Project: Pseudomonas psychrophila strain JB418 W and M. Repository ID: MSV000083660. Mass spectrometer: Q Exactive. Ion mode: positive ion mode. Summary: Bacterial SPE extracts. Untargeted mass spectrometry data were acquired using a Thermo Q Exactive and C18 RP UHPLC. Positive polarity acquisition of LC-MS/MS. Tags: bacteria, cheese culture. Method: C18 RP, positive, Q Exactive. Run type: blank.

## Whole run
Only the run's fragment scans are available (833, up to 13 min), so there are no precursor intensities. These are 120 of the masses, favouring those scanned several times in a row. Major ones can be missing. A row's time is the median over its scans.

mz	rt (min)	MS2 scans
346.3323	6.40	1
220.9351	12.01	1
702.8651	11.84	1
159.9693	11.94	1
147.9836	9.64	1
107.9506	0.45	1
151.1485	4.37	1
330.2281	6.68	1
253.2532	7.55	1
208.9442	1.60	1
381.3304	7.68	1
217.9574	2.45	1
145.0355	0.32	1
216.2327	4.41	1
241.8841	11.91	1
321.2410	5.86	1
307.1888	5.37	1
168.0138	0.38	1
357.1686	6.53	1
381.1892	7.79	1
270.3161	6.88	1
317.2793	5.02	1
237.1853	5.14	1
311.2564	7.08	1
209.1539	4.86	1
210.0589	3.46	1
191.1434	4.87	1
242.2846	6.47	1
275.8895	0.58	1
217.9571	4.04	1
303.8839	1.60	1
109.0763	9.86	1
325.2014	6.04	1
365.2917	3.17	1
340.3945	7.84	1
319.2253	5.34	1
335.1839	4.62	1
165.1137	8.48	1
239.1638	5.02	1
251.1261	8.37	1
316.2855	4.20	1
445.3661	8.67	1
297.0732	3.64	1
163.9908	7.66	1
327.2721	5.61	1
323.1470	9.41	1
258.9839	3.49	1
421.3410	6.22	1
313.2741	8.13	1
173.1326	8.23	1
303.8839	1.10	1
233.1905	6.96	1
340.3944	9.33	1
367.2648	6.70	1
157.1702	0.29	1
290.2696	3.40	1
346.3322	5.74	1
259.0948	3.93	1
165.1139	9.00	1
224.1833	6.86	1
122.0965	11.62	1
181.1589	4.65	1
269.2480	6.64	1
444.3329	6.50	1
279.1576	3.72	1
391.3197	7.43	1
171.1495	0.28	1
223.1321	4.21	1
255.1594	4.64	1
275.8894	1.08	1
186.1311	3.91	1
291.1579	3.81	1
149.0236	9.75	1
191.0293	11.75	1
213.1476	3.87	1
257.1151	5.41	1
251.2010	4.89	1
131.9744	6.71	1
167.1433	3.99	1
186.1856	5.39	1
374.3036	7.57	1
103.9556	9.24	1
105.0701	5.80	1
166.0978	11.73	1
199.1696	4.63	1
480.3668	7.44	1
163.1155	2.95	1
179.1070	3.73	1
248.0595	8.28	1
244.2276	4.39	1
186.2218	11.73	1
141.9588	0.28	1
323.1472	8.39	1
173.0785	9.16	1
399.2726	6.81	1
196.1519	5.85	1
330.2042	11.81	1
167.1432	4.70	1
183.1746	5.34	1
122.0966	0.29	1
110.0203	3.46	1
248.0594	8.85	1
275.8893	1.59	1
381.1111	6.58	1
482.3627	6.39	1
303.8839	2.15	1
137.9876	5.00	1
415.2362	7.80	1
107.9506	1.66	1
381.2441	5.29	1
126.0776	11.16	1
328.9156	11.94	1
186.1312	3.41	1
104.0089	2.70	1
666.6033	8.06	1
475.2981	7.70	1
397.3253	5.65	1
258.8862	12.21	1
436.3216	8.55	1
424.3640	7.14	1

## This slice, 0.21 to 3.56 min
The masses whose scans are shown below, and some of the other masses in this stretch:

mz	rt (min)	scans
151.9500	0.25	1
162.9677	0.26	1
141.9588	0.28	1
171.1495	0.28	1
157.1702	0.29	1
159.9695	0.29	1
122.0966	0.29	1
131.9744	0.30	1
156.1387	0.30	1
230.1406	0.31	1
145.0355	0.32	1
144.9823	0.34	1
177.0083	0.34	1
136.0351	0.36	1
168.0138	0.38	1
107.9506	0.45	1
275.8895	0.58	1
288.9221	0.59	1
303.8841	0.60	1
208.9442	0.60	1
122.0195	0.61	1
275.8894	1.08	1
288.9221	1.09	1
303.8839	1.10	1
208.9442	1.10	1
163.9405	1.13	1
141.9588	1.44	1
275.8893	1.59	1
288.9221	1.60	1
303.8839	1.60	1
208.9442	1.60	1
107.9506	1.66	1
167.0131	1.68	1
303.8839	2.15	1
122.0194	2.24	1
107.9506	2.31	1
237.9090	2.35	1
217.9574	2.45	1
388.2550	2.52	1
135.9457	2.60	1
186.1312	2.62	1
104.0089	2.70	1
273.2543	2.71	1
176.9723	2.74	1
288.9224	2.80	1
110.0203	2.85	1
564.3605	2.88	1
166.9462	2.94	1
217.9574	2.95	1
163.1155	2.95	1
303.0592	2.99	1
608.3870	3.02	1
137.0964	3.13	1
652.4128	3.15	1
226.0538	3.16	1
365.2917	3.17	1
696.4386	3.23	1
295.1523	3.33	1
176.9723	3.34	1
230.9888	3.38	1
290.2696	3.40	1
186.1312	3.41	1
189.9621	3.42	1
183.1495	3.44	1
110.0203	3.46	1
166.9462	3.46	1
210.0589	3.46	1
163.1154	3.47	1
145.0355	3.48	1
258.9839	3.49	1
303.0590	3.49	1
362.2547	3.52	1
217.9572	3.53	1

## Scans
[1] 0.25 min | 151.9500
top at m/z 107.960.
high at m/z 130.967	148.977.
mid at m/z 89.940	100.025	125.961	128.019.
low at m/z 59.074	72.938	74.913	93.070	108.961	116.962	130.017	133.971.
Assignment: Likely inorganic or metal-containing ion.

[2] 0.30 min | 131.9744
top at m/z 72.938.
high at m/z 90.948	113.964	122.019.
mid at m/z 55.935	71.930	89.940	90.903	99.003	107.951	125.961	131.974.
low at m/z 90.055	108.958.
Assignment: Likely inorganic or metal-containing ion.

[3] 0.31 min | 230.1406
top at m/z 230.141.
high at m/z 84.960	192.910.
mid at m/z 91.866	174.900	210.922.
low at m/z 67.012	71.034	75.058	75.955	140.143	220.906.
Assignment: Likely inorganic or metal-containing ion.

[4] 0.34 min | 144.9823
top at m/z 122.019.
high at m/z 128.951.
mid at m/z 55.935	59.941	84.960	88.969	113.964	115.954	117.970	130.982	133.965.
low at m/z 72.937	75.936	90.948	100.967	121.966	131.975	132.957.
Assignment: Likely inorganic or metal-containing ion.

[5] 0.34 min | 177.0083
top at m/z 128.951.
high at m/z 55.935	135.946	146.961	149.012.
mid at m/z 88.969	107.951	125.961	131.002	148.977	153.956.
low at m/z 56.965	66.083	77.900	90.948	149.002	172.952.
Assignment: Likely iron adduct ion: FeC2H9N4O2+.

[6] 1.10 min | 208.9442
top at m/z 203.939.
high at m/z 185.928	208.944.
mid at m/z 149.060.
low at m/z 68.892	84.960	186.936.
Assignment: Likely inorganic or metal-containing ion.

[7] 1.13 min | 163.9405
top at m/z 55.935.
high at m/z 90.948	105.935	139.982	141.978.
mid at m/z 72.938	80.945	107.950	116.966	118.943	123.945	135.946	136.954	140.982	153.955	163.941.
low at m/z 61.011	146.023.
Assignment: Likely inorganic or metal-containing ion.

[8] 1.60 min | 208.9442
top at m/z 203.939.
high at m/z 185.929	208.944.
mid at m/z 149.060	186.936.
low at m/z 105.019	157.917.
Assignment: Likely inorganic or metal-containing ion.

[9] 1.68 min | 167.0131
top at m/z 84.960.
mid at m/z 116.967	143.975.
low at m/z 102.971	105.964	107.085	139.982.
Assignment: Likely inorganic or metal-containing ion.

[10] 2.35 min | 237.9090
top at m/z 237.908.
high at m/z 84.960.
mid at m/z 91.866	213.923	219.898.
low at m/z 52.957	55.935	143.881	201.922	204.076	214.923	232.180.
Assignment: Likely inorganic or metal-containing ion.

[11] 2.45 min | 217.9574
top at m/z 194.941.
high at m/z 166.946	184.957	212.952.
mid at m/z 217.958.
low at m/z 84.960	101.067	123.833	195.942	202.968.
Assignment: Likely inorganic or metal-containing ion.

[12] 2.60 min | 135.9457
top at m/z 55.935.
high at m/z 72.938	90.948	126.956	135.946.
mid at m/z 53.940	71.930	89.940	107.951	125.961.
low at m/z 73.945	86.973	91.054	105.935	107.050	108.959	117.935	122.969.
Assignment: Likely inorganic or metal-containing ion.

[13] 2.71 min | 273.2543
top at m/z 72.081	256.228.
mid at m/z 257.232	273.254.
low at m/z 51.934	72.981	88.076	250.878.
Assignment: The ion is C15H33N2O2+.
Assigned peaks: 273.254 = C15H33N2O2+ (precursor) | 256.228 = C15H30NO2+ (NH3 lost) | 88.076 = C4H10NO+ (C11H23NO lost) | 72.081 = C4H10N+

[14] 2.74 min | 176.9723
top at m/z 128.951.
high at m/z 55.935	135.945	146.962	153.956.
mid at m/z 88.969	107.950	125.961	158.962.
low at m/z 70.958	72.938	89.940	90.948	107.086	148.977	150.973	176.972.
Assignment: Likely inorganic or metal-containing ion.

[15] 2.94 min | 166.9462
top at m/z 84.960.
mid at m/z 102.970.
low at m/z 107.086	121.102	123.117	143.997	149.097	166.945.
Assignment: Likely inorganic or metal-containing ion.

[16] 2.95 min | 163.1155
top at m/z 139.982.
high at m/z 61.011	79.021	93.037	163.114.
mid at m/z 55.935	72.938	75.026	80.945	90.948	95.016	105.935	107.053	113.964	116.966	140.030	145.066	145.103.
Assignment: Ion C8H19OS+, likely [M+H]+ of C8H18OS; structure open. Some main peaks are unassigned, so the spectrum may be mixed.

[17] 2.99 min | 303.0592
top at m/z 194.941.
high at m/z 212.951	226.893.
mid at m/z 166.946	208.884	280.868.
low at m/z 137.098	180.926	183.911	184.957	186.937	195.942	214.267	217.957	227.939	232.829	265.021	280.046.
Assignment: Likely inorganic or metal-containing ion.

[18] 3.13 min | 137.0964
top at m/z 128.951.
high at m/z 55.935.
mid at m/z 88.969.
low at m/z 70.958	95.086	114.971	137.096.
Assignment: Tentative composition C9H13O+. Some main peaks are unassigned, so the spectrum may be mixed.

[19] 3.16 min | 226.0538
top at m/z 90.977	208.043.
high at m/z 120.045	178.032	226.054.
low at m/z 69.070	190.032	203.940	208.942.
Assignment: Ion C10H12NO3S+, likely [M+H]+ of C10H11NO3S; structure open.
Possible structures for C10H11NO3S [M+H]+ (probability): OCC1N=C(c2ccccc2O)SC1O (in silico): 0.05 | Oc1ccccc1C1=NC(C(O)O)CS1 (in silico): 0.04 | OCC1(O)CSC(c2ccccc2O)=N1 (in silico): 0.03 | other: 0.88
Assigned peaks: 226.054 = C10H12NO3S+ (precursor) | 208.043 = C10H10NO2S+ (H2O lost) | 190.032 = C10H8NOS+ (2 H2O lost) | 178.032 = C9H8NOS+ (CH4O2 lost) | 120.045 = C7H6NO+ (C3H6O2S lost) | 69.070 = C5H9+ (C5H3NO3S lost)

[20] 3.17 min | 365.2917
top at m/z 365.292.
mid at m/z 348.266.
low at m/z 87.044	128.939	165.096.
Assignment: Tentative composition C20H37N4O2+.
Assigned peaks: 365.292 = C20H37N4O2+ (precursor) | 348.266 = C20H34N3O2+ (NH3 lost) | 87.044 = C4H7O2+

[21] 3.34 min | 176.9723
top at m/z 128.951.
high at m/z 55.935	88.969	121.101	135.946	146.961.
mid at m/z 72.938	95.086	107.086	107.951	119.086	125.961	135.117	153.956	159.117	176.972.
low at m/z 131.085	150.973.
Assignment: Likely inorganic or metal-containing ion.

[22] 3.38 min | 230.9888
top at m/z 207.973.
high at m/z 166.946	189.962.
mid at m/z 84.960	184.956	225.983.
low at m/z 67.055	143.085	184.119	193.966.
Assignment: Likely inorganic or metal-containing ion.

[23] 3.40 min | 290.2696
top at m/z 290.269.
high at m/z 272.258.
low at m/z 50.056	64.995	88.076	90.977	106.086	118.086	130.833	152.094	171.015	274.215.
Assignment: Ion C16H36NO3+, likely [M+H]+ of C16H35NO3; structure open.
Assigned peaks: 290.269 = C16H36NO3+ (precursor) | 272.258 = C16H34NO2+ (H2O lost) | 118.086 = C5H12NO2+ (C11H24O lost) | 106.086 = C4H12NO2+ (C12H24O lost) | 88.076 = C4H10NO+

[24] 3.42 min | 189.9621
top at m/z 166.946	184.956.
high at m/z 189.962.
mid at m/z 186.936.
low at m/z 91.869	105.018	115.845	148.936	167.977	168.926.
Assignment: Likely inorganic or metal-containing ion.

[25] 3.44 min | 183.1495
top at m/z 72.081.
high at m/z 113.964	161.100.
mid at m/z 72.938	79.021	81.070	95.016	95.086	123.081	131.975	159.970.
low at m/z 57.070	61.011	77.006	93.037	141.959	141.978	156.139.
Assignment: Ion C10H19N2O+, likely [M+H]+ of C10H18N2O; structure open.
Assigned peaks: 156.139 = C9H18NO+ (HCN lost) | 123.081 = C8H11O+ (C2H8N2 lost) | 95.086 = C7H11+ (C3H8N2O lost) | 81.070 = C6H9+ (C4H10N2O lost) | 72.081 = C4H10N+ (C6H9NO lost) | 57.070 = C4H9+ (C6H10N2O lost)

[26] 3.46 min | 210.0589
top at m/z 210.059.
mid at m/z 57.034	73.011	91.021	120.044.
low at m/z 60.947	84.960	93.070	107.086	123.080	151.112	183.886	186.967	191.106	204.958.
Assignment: Ion C10H12NO2S+, likely [M+H]+ of C10H11NO2S; structure open. Likely class: Phenols.
Possible structures for C10H11NO2S [M+H]+ (probability): Aerugine, OCC1CSC(c2ccccc2O)=N1: 0.43 | other: 0.57
Assigned peaks: 210.059 = C10H12NO2S+ (precursor) | 123.080 = C8H11O+ (C2HNOS lost) | 120.044 = C7H6NO+ (C3H6OS lost) | 107.086 = C8H11+ (C2HNO2S lost) | 93.070 = C7H9+ (C3H3NO2S lost) | 91.021 = C3H7OS+ (C7H5NO lost) | 73.011 = C3H5S+ (C7H7NO2 lost) | 57.034 = C3H5O+ (C7H7NOS lost)

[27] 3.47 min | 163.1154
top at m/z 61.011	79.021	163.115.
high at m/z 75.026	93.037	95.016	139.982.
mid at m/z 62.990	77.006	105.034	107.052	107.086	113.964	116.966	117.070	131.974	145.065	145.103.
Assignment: Ion C8H19OS+, likely [M+H]+ of C8H18OS; structure open.
Assigned peaks: 163.115 = C8H19OS+ (precursor) | 107.052 = C4H11OS+ (C4H8 lost) | 93.037 = C3H9OS+ (C5H10 lost) | 79.021 = C2H7OS+ (C6H12 lost) | 77.006 = C2H5OS+ (C6H14 lost) | 75.026 = C3H7S+ (C5H12O lost) | 62.990 = CH3OS+ (C7H16 lost) | 61.011 = C2H5S+ (C6H14O lost)

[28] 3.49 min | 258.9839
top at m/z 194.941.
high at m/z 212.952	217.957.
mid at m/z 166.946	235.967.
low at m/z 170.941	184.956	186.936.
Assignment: Likely inorganic or metal-containing ion.

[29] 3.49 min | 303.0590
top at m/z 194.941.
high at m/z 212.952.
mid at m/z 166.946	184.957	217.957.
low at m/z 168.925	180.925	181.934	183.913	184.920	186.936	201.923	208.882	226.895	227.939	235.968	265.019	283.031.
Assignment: Likely inorganic or metal-containing ion.

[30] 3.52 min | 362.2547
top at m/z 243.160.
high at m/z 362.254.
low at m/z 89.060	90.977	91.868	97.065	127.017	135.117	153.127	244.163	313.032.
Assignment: Tentative formulas, best first: C18H36NO6+ 0.56. If C18H36NO6+: fragments: 243.160 C13H23O4+, 153.127 C10H17O+, 135.117 C10H15+, 97.065 C6H9O+, 89.060 C4H9O2+.

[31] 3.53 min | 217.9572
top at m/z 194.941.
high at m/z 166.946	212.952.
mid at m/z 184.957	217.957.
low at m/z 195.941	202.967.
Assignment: Likely inorganic or metal-containing ion.

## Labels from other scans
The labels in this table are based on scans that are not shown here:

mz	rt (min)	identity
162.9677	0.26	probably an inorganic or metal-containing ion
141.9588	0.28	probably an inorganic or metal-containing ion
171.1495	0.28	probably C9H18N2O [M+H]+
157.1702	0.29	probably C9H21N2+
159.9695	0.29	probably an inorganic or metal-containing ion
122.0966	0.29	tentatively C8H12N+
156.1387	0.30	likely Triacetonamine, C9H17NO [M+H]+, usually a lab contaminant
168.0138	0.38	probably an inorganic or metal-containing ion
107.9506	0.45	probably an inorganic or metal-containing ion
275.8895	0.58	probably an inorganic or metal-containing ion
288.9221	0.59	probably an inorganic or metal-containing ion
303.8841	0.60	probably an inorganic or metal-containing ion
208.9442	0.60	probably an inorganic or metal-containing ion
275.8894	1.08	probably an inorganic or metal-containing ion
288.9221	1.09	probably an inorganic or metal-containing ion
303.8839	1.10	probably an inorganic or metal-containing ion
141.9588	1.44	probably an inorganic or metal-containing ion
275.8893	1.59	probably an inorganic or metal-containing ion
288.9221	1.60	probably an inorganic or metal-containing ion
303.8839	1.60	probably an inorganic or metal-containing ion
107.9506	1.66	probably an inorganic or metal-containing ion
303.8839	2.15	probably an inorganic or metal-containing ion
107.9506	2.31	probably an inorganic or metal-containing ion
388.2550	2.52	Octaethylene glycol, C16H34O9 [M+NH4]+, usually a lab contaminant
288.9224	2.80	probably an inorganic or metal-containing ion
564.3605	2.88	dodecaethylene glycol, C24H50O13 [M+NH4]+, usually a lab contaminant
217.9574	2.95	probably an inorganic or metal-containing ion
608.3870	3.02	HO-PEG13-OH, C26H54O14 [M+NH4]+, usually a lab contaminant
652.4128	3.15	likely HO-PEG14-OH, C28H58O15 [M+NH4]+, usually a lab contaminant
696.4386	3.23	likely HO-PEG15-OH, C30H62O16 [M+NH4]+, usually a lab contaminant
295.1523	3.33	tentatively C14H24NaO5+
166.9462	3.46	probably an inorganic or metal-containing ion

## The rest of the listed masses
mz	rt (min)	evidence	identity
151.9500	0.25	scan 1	probably an inorganic or metal-containing ion
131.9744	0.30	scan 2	probably an inorganic or metal-containing ion
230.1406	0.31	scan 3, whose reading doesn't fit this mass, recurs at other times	not assigned (perhaps background, or a peak's tail)
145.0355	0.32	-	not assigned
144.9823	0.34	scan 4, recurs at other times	probably an inorganic or metal-containing ion (perhaps background, or a peak's tail)
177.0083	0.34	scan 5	probably an iron adduct ion
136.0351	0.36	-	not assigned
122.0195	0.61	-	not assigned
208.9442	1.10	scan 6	probably an inorganic or metal-containing ion
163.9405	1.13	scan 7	probably an inorganic or metal-containing ion
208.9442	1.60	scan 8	probably an inorganic or metal-containing ion
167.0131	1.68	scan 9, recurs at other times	probably an inorganic or metal-containing ion (perhaps background, or a peak's tail)
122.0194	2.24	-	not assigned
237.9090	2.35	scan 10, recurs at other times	probably an inorganic or metal-containing ion (perhaps background, or a peak's tail)
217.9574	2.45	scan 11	probably an inorganic or metal-containing ion
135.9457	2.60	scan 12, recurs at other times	probably an inorganic or metal-containing ion (perhaps background, or a peak's tail)
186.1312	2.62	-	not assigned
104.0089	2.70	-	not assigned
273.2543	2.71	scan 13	C15H33N2O2+
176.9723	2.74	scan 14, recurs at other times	probably an inorganic or metal-containing ion (perhaps background, or a peak's tail)
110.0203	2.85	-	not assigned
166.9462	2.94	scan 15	probably an inorganic or metal-containing ion
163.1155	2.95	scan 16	probably C8H18OS [M+H]+ (the spectrum may be mixed)
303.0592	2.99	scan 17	probably an inorganic or metal-containing ion
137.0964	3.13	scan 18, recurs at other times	tentatively C9H13O+ (the spectrum may be mixed) (perhaps background, or a peak's tail)
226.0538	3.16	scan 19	probably C10H11NO3S [M+H]+
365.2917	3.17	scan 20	tentatively C20H37N4O2+
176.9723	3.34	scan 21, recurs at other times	probably an inorganic or metal-containing ion (perhaps background, or a peak's tail)
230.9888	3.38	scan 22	probably an inorganic or metal-containing ion
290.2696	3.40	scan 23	probably C16H35NO3 [M+H]+
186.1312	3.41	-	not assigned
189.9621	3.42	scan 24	probably an inorganic or metal-containing ion
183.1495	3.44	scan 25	probably C10H18N2O [M+H]+
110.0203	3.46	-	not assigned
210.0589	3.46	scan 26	probably C10H11NO2S [M+H]+
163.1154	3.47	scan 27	probably C8H18OS [M+H]+
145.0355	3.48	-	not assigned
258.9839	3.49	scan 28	probably an inorganic or metal-containing ion
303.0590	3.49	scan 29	probably an inorganic or metal-containing ion
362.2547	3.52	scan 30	not assigned
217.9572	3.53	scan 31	probably an inorganic or metal-containing ion